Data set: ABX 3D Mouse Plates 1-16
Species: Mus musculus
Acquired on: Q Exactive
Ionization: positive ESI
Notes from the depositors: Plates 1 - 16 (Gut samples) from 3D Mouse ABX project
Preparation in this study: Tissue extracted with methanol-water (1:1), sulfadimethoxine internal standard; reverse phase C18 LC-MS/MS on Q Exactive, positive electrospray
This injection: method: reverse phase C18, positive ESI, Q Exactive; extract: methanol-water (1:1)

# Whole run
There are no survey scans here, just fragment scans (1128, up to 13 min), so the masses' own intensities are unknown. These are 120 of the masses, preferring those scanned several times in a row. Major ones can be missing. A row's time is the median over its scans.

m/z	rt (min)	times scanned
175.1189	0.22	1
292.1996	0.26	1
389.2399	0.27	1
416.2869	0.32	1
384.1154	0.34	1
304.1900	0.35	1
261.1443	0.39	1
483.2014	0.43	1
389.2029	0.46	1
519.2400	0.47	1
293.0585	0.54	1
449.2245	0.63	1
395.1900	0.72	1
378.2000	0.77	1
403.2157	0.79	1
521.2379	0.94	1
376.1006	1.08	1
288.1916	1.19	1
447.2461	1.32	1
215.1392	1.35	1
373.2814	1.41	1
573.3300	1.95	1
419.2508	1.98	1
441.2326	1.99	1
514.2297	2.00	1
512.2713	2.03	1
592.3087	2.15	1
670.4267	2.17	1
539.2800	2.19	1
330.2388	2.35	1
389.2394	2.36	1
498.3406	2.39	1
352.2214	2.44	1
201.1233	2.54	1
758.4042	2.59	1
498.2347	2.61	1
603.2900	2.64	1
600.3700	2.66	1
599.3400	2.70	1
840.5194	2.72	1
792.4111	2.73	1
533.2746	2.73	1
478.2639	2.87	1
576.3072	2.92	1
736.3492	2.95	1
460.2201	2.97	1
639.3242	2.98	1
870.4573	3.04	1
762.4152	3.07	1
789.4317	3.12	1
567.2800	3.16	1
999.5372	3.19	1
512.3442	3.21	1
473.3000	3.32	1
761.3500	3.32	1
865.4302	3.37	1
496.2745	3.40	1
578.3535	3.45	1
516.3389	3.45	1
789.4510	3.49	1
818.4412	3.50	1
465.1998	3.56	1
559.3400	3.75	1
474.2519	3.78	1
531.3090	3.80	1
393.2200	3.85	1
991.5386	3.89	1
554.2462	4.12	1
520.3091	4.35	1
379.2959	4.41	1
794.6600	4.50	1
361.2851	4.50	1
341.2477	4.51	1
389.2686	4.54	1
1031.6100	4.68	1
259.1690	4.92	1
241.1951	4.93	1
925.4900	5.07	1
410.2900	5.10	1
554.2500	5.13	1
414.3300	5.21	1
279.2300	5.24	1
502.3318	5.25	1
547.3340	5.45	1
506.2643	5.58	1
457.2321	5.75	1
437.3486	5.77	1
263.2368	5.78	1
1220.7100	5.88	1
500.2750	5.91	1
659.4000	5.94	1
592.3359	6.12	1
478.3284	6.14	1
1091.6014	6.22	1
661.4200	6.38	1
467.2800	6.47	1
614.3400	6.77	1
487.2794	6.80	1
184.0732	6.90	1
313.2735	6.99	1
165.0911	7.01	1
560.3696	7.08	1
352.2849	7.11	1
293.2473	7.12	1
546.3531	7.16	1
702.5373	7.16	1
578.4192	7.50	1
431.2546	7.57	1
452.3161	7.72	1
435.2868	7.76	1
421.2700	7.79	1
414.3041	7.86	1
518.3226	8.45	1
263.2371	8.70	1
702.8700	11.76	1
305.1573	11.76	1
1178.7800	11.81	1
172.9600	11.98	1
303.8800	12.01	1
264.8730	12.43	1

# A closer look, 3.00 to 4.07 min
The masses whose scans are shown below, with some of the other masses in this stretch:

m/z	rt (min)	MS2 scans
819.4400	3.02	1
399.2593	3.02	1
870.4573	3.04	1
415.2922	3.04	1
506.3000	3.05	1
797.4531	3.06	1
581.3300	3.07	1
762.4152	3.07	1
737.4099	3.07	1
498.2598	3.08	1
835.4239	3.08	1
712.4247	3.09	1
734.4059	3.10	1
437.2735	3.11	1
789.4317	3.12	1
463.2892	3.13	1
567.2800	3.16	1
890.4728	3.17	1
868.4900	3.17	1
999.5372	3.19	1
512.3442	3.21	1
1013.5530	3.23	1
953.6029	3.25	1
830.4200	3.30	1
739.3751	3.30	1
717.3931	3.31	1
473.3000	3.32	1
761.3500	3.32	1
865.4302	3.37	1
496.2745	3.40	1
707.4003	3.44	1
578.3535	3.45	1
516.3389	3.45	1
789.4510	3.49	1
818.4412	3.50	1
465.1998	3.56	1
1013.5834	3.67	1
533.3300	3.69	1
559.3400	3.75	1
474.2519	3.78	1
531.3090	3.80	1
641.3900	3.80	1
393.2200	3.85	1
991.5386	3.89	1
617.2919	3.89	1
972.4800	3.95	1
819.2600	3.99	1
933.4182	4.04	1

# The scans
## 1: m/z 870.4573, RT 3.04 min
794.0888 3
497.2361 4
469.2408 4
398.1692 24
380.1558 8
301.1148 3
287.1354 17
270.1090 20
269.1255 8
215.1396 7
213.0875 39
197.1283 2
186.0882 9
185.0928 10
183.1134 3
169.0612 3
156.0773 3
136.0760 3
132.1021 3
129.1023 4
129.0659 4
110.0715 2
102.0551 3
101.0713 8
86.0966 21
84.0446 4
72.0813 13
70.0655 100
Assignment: Likely formula C38H63N9O14 ([M+H]+, ion C38H64N9O14+).
Peak assignments:
- 398.1692 = C17H20N9O3+
- 287.1354 = C11H19N4O5+
- 215.1396 = C10H19N2O3+
- 213.0875 = C9H13N2O4+
- 186.0882 = C7H12N3O3+
- 185.0928 = C8H13N2O3+
- 129.0659 = C5H9N2O2+
- 101.0713 = C4H9N2O+
- 86.0966 = C5H12N+
- 72.0813 = C4H10N+
- 70.0655 = C4H8N+

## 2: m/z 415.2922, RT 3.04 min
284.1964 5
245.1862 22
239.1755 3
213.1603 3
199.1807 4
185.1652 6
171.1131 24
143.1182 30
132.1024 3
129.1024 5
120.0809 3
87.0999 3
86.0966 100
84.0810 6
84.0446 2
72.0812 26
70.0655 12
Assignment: [M+H]+ of C20H38N4O5; a weak lead is CC(C)CC(NC(=O)C(CC(C)C)NC(=O)C(NC(=O)C(C)N)C(C)C)C(=O)O or something close to it.
Peak assignments:
- 284.1964 = C14H26N3O3+
- 245.1862 = C12H25N2O3+
- 199.1807 = C11H23N2O+
- 185.1652 = C10H21N2O+
- 171.1131 = C8H15N2O2+
- 143.1182 = C7H15N2O+
- 86.0966 = C5H12N+
- 84.0810 = C5H10N+
- 72.0812 = C4H10N+
- 70.0655 = C4H8N+

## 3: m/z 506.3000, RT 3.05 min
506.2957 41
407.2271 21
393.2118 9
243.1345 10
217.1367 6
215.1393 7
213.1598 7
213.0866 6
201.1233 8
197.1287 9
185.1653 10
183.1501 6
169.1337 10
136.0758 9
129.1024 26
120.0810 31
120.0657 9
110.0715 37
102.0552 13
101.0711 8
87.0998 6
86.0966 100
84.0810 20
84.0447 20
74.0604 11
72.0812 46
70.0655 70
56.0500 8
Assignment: Small ions: 169.1337 C9H17N2O+, 136.0758 C8H10NO+, 120.0810 C8H10N+, 120.0657 C4H10NO3+, 110.0715 C5H8N3+, 102.0552 C4H8NO2+, 101.0711 C4H9N2O+, 86.0966 C5H12N+, 84.0810 C5H10N+, 84.0447 C4H6NO+, 74.0604 C3H8NO+, 72.0812 C4H10N+, 70.0655 C4H8N+, 56.0500 C3H6N+. Commonly read as 120.0810 (phenylalanine immonium), 110.0715 (histidine immonium), 86.0966 (leucine or isoleucine immonium), though other structures fit.

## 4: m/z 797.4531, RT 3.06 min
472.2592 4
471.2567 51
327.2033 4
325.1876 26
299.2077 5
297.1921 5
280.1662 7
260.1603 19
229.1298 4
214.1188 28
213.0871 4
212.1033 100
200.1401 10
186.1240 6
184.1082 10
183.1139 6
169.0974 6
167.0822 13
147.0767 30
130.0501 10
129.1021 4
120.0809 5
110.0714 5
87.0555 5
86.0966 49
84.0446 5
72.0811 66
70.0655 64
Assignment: Likely formula C35H60N10O11 ([M+H]+, ion C35H61N10O11+). Class: Polypeptides.
Peak assignments:
- 299.2077 = C14H27N4O3+
- 280.1662 = C14H22N3O3+
- 260.1603 = C11H22N3O4+
- 214.1188 = C9H16N3O3+
- 212.1033 = C9H14N3O3+
- 200.1401 = C9H18N3O2+
- 186.1240 = C8H16N3O2+
- 184.1082 = C8H14N3O2+
- 183.1139 = C9H15N2O2+
- 169.0974 = C8H13N2O2+
- 167.0822 = C8H11N2O2+
- 147.0767 = C5H11N2O3+
- 130.0501 = C5H8NO3+
- 120.0809 = C8H10N+
- 110.0714 = C5H8N3+
- 87.0555 = C3H7N2O+
- 86.0966 = C5H12N+
- 84.0446 = C4H6NO+
- 72.0811 = C4H10N+
- 70.0655 = C4H8N+

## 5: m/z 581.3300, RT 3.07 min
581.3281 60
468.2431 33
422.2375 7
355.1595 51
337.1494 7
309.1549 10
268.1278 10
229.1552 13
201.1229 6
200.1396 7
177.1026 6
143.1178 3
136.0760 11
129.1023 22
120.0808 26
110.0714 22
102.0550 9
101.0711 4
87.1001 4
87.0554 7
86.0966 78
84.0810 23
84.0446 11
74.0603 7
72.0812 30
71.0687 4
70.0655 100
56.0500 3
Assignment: Small ions: 136.0760 C8H10NO+, 120.0808 C8H10N+, 110.0714 C5H8N3+, 102.0550 C4H8NO2+, 87.0554 C3H7N2O+, 86.0966 C5H12N+, 84.0810 C5H10N+, 84.0446 C4H6NO+, 74.0603 C3H8NO+, 72.0812 C4H10N+, 70.0655 C4H8N+. Commonly read as 120.0808 (phenylalanine immonium), 110.0714 (histidine immonium), 86.0966 (leucine or isoleucine immonium), though other structures fit. Formula candidates: C26H49N2O12+, score 0.10.

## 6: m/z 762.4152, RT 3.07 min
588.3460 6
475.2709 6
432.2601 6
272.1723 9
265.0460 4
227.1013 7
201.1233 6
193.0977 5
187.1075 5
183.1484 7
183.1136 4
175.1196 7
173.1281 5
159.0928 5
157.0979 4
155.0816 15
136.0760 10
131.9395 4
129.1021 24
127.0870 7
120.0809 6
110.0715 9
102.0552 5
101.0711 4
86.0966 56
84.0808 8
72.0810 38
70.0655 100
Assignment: Ion formula probably C33H57N9NaO10+. Another ion of the same compound would help confirm this.
Peak assignments:
- 272.1723 = C11H22N5O3+
- 265.0460 = C11H9N2O6+
- 201.1233 = C9H17N2O3+
- 193.0977 = C10H13N2O2+
- 187.1075 = C8H15N2O3+
- 175.1196 = C6H15N4O2+
- 173.1281 = C8H17N2O2+
- 159.0928 = C10H11N2+
- 157.0979 = C7H13N2O2+
- 155.0816 = C7H11N2O2+
- 136.0760 = C8H10NO+
- 127.0870 = C6H11N2O+
- 120.0809 = C8H10N+
- 110.0715 = C5H8N3+
- 102.0552 = C4H8NO2+
- 101.0711 = C4H9N2O+
- 86.0966 = C5H12N+
- 84.0808 = C5H10N+
- 72.0810 = C4H10N+
- 70.0655 = C4H8N+

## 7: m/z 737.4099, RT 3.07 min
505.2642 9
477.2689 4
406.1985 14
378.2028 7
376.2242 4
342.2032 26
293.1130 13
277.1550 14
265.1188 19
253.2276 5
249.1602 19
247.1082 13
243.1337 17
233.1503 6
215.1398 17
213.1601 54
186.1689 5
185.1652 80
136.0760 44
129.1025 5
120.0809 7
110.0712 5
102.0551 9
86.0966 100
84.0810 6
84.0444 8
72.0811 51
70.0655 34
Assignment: Likely formula C35H56N6O11 ([M+H]+, ion C35H57N6O11+).
Peak assignments:
- 406.1985 = C20H28N3O6+
- 378.2028 = C19H28N3O5+
- 376.2242 = C20H30N3O4+
- 342.2032 = C16H28N3O5+
- 293.1130 = C14H17N2O5+
- 277.1550 = C15H21N2O3+
- 265.1188 = C13H17N2O4+
- 253.2276 = C15H29N2O+
- 249.1602 = C14H21N2O2+
- 247.1082 = C13H15N2O3+
- 243.1337 = C11H19N2O4+
- 215.1398 = C10H19N2O3+
- 213.1601 = C11H21N2O2+
- 185.1652 = C10H21N2O+
- 136.0760 = C8H10NO+
- 120.0809 = C8H10N+
- 110.0712 = C5H8N3+
- 102.0551 = C4H8NO2+
- 86.0966 = C5H12N+
- 84.0810 = C5H10N+
- 84.0444 = C4H6NO+
- 72.0811 = C4H10N+
- 70.0655 = C4H8N+

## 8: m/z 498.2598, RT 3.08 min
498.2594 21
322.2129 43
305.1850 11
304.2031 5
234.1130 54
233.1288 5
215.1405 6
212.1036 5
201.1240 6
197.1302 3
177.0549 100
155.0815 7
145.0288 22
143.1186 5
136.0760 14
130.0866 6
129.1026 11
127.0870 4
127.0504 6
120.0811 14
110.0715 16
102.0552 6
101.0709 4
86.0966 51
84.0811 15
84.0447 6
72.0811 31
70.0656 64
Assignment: Likely formula C27H35N3O6 ([M+H]+, ion C27H36N3O6+).
Chance of each structure for C27H35N3O6 [M+H]+:
- Di-feruloyl-spermidine, COc1cc(C=CC(=O)NCCCCNCCCNC(=O)C=Cc2ccc(O)c(OC)c2)ccc1O 12%
- COc1cc(C=CC(=O)NCCCN(CCCCN)C(=O)C=Cc2ccc(O)c(OC)c2)ccc1O 5%
- COc1cc(C=CC(=O)NCCCCN(CCCN)C(=O)C=Cc2ccc(O)c(OC)c2)ccc1O 4%
- not listed 79%
Peak assignments:
- 498.2594 = C27H36N3O6+ (precursor)
- 322.2129 = C17H28N3O3+
- 304.2031 = C17H26N3O2+
- 234.1130 = C13H16NO3+
- 233.1288 = C13H17N2O2+
- 212.1036 = C9H14N3O3+
- 201.1240 = C9H17N2O3+
- 177.0549 = C10H9O3+
- 155.0815 = C7H11N2O2+
- 145.0288 = C9H5O2+
- 143.1186 = C7H15N2O+
- 136.0760 = C8H10NO+
- 130.0866 = C6H12NO2+
- 127.0870 = C6H11N2O+
- 127.0504 = C5H7N2O2+
- 120.0811 = C8H10N+
- 110.0715 = C5H8N3+
- 102.0552 = C4H8NO2+
- 101.0709 = C4H9N2O+
- 86.0966 = C5H12N+
- 84.0811 = C5H10N+
- 84.0447 = C4H6NO+
- 72.0811 = C4H10N+
- 70.0656 = C4H8N+

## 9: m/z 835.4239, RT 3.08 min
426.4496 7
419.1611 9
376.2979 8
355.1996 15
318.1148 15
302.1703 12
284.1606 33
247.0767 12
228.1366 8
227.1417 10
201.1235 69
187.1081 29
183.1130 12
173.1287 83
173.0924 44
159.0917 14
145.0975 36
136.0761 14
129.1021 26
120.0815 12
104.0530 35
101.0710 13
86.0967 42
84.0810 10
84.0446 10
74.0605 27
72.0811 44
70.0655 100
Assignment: Ion formula probably C35H63N8O13S+.
Chance of each structure for C35H62N8O13S [M+H]+:
- CSCCC(NC(=O)C(C)NC(=O)C(NC(=O)C(NC(=O)C(N)C(C)O)C(C)C)C(C)O)C(=O)NC(CC(=O)O)C(=O)NC(C(=O)NC(C(=O)O)C(C)C)C(C)C (in silico) 13%
- not listed 87%
Peak assignments:
- 355.1996 = C17H23N8O+
- 284.1606 = C13H22N3O4+
- 227.1417 = C14H17N3+•
- 201.1235 = C9H17N2O3+
- 187.1081 = C8H15N2O3+
- 173.1287 = C8H17N2O2+
- 173.0924 = C7H13N2O3+
- 159.0917 = C10H11N2+
- 145.0975 = C6H13N2O2+
- 136.0761 = C8H10NO+
- 120.0815 = C8H10N+
- 104.0530 = C4H10NS+
- 101.0710 = C4H9N2O+
- 86.0967 = C5H12N+
- 84.0810 = C5H10N+
- 84.0446 = C4H6NO+
- 74.0605 = C3H8NO+
- 72.0811 = C4H10N+
- 70.0655 = C4H8N+

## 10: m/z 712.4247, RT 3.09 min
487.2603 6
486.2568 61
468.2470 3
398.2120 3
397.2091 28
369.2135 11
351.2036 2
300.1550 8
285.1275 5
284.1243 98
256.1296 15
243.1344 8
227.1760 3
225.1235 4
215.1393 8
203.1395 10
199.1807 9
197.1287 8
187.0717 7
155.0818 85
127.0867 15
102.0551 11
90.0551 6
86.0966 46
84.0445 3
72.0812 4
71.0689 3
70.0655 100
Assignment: Likely formula C33H57N7O10 ([M+H]+, ion C33H58N7O10+).
Peak assignments:
- 486.2568 = C21H36N5O8+
- 397.2091 = C18H29N4O6+
- 300.1550 = C13H22N3O5+
- 284.1243 = C12H18N3O5+
- 256.1296 = C11H18N3O4+
- 243.1344 = C11H19N2O4+
- 215.1393 = C10H19N2O3+
- 203.1395 = C9H19N2O3+
- 199.1807 = C11H23N2O+
- 197.1287 = C10H17N2O2+
- 187.0717 = C7H11N2O4+
- 155.0818 = C7H11N2O2+
- 127.0867 = C6H11N2O+
- 102.0551 = C4H8NO2+
- 90.0551 = C3H8NO2+
- 86.0966 = C5H12N+
- 72.0812 = C4H10N+
- 70.0655 = C4H8N+

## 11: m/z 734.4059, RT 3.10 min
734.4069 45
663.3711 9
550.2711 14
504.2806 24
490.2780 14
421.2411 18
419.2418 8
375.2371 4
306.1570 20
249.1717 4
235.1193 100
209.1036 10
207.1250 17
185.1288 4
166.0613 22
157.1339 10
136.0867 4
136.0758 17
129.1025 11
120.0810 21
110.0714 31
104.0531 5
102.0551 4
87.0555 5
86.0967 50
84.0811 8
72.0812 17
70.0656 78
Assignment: Elutes with scan 10, and together they fit one molecule, C33H57N7O10, as [M+H]+ there and [M+Na]+ here. That would make the ion C33H57N7NaO10+.
Peak assignments:
- 734.4069 = C33H57N7NaO10+ (precursor)
- 550.2711 = C23H39N6NaO8+•
- 235.1193 = C11H15N4O2+
- 209.1036 = C9H13N4O2+
- 207.1250 = C10H15N4O+
- 185.1288 = C9H17N2O2+
- 166.0613 = C7H8N3O2+
- 157.1339 = C8H17N2O+
- 136.0867 = C7H10N3+
- 136.0758 = C8H10NO+
- 120.0810 = C8H10N+
- 110.0714 = C5H8N3+
- 102.0551 = C4H8NO2+
- 87.0555 = C3H7N2O+
- 86.0967 = C5H12N+
- 84.0811 = C5H10N+
- 72.0812 = C4H10N+
- 70.0656 = C4H8N+

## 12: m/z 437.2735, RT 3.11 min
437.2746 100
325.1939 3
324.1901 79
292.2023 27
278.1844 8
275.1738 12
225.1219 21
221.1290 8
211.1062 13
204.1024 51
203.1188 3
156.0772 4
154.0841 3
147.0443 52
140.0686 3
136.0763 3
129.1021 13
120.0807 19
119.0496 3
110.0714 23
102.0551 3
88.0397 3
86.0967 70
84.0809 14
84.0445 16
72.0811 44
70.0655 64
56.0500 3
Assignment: Appears at about the same time as scan 2, and together they fit one molecule, C20H38N4O5, as [M+H]+ there and [M+Na]+ here. That would make the ion C20H38N4NaO5+.
Peak assignments:
- 437.2746 = C20H38N4NaO5+ (precursor)
- 324.1901 = C14H27N3NaO4+
- 292.2023 = C16H26N3O2+
- 278.1844 = C13H25N3NaO2+
- 275.1738 = C14H24N2NaO2+
- 225.1219 = C9H18N2NaO3+
- 221.1290 = C12H17N2O2+
- 211.1062 = C8H16N2NaO3+
- 204.1024 = C12H14NO2+
- 156.0772 = C6H10N3O2+
- 147.0443 = C9H7O2+
- 120.0807 = C8H10N+
- 119.0496 = C8H7O+
- 110.0714 = C5H8N3+
- 86.0967 = C5H12N+
- 84.0809 = C5H10N+
- 84.0445 = C4H6NO+
- 72.0811 = C4H10N+
- 70.0655 = C4H8N+

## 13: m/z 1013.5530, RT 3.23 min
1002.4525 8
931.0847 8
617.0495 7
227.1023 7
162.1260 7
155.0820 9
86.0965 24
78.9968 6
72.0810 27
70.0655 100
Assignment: Likely formula C25H38N4O7 ([2M+H]+, ion C50H77N8O14+). Another ion of the same compound would help confirm this.
Peak assignments:
- 227.1023 = C10H15N2O4+
- 155.0820 = C7H11N2O2+
- 86.0965 = C5H12N+
- 72.0810 = C4H10N+
- 70.0655 = C4H8N+

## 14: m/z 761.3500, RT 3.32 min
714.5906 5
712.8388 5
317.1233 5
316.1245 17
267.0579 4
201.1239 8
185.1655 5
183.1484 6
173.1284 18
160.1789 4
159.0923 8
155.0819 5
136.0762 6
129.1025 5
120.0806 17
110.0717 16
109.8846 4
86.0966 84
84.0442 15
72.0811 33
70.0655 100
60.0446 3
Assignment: Small ions: 173.1284 C8H17N2O2+, 159.0923 C10H11N2+, 155.0819 C7H11N2O2+, 136.0762 C8H10NO+, 120.0806 C8H10N+, 110.0717 C5H8N3+, 86.0966 C5H12N+, 84.0442 C4H6NO+, 72.0811 C4H10N+, 70.0655 C4H8N+. Commonly read as 120.0806 (phenylalanine immonium), 110.0717 (histidine immonium), 86.0966 (leucine or isoleucine immonium), though other structures fit.

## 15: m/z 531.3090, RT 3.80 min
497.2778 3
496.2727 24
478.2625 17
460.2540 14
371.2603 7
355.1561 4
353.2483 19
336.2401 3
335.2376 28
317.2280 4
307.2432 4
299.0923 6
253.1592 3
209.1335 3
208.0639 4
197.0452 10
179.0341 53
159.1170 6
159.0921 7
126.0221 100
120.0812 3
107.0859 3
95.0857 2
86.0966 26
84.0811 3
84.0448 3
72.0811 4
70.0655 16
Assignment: Likely formula C26H43NO7S ([M+NH4]+, ion C26H47N2O7S+).
Chance of each structure for C26H43NO7S [M+NH4]+:
- CC(CCC(=O)NCCS(=O)(=O)O)C1CCC2C3C(=O)C(O)C4CC(O)CCC4(C)C3CCC12C (in silico) 11%
- 7-oxo-taurodeoxycholate, CC(CCC(=O)NCCS(=O)(=O)O)C1CCC2C3C(=O)CC4CC(O)CCC4(C)C3CC(O)C12C 4%
- not listed 85%
Peak assignments:
- 496.2727 = C26H42NO6S+ (loss of H2O + NH3)
- 478.2625 = C26H40NO5S+ (loss of 2 H2O + NH3)
- 299.0923 = C9H19N2O7S+
- 197.0452 = C9H9O5+
- 179.0341 = C9H7O4+
- 159.1170 = C12H15+
- 159.0921 = C10H11N2+
- 126.0221 = C2H8NO3S+
- 86.0966 = C5H12N+
- 70.0655 = C4H8N+

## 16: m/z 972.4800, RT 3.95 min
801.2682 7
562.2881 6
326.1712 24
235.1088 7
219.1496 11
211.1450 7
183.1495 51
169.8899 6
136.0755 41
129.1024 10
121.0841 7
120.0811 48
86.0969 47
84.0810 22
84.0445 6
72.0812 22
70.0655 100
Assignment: Small ions: 120.0811 C8H10N+, 86.0969 C5H12N+, 84.0810 C5H10N+, 84.0445 C4H6NO+, 72.0812 C4H10N+, 70.0655 C4H8N+. Commonly read as 120.0811 (phenylalanine immonium), 86.0969 (leucine or isoleucine immonium), 84.0810 (lysine or pipecolate immonium), though other structures fit.

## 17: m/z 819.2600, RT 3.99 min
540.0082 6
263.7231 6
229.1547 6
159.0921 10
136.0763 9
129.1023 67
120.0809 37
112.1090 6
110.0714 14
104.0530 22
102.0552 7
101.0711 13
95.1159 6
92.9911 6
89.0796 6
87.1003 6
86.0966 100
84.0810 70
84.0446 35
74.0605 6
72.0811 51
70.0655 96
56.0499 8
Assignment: Small ions: 159.0921 C10H11N2+, 136.0763 C8H10NO+, 120.0809 C8H10N+, 110.0714 C5H8N3+, 102.0552 C4H8NO2+, 101.0711 C4H9N2O+, 86.0966 C5H12N+, 84.0810 C5H10N+, 84.0446 C4H6NO+, 74.0605 C3H8NO+, 72.0811 C4H10N+, 70.0655 C4H8N+, 56.0499 C3H6N+. Commonly read as 120.0809 (phenylalanine immonium), 86.0966 (leucine or isoleucine immonium), 84.0810 (lysine or pipecolate immonium), though other structures fit.

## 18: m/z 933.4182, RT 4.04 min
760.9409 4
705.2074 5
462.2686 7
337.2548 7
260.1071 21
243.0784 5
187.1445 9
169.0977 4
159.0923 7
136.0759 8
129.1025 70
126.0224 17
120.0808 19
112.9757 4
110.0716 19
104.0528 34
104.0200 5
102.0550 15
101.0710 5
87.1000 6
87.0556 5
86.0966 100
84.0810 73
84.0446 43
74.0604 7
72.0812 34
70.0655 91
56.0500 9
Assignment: Small ions: 159.0923 C10H11N2+, 136.0759 C8H10NO+, 120.0808 C8H10N+, 110.0716 C5H8N3+, 102.0550 C4H8NO2+, 86.0966 C5H12N+, 84.0810 C5H10N+, 84.0446 C4H6NO+, 74.0604 C3H8NO+, 72.0812 C4H10N+, 70.0655 C4H8N+, 56.0500 C3H6N+. Commonly read as 120.0808 (phenylalanine immonium), 110.0716 (histidine immonium), 86.0966 (leucine or isoleucine immonium), though other structures fit.

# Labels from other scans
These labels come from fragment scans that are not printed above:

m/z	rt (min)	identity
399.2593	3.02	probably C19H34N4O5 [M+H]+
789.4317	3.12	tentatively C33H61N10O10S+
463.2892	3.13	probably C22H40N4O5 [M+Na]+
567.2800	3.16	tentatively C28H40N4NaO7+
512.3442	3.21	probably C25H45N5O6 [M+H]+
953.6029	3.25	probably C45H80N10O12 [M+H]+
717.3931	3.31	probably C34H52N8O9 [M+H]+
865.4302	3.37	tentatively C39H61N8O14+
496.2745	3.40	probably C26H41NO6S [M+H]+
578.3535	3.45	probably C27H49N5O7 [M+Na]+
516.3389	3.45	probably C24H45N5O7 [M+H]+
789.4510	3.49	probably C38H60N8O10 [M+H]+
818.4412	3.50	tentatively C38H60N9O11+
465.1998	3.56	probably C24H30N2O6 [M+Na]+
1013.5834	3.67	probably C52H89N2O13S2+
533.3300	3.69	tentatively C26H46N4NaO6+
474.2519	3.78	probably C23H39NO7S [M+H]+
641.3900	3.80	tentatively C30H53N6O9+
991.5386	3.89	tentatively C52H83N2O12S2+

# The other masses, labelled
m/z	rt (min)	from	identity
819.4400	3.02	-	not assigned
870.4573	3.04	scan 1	probably C38H63N9O14 [M+H]+
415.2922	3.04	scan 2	tentatively CC(C)CC(NC(=O)C(CC(C)C)NC(=O)C(NC(=O)C(C)N)C(C)C)C(=O)O or an isomer, C20H38N4O5 [M+H]+
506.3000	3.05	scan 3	not assigned
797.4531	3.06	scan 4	probably C35H60N10O11 [M+H]+
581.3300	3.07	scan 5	not assigned
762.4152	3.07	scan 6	tentatively C33H57N9NaO10+
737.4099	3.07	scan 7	probably C35H56N6O11 [M+H]+
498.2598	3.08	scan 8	probably C27H35N3O6 [M+H]+
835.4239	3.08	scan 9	tentatively C35H63N8O13S+
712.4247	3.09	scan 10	probably C33H57N7O10 [M+H]+
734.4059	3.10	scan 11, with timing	probably [M+Na]+ of the molecule that gives 712.4247 (C33H57N7O10)
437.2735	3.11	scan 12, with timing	probably [M+Na]+ of the molecule that gives 415.2922 (C20H38N4O5)
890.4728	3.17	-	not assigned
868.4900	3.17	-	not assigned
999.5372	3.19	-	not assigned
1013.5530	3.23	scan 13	probably C25H38N4O7 [2M+H]+
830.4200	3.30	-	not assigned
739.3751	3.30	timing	probably [M+Na]+ of the molecule that gives 717.3931 (C34H52N8O9)
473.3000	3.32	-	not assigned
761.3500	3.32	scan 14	not assigned
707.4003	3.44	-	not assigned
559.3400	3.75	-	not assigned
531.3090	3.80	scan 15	probably C26H43NO7S [M+NH4]+
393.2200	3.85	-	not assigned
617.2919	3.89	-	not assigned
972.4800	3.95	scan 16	not assigned
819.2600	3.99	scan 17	not assigned
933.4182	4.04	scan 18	not assigned

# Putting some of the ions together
- At 3.04 min, 2 masses probably come from one molecule, tentatively CC(C)CC(NC(=O)C(CC(C)C)NC(=O)C(NC(=O)C(C)N)C(C)C)C(=O)O or an isomer (C20H38N4O5): 415.2922 [M+H]+ and 437.2735 [M+Na]+.
- At 3.09 min, 2 masses probably come from one molecule, C33H57N7O10: 712.4247 [M+H]+ and 734.4059 [M+Na]+.
- At 3.31 min, 2 masses probably come from one molecule, C34H52N8O9: 717.3931 [M+H]+ and 739.3751 [M+Na]+.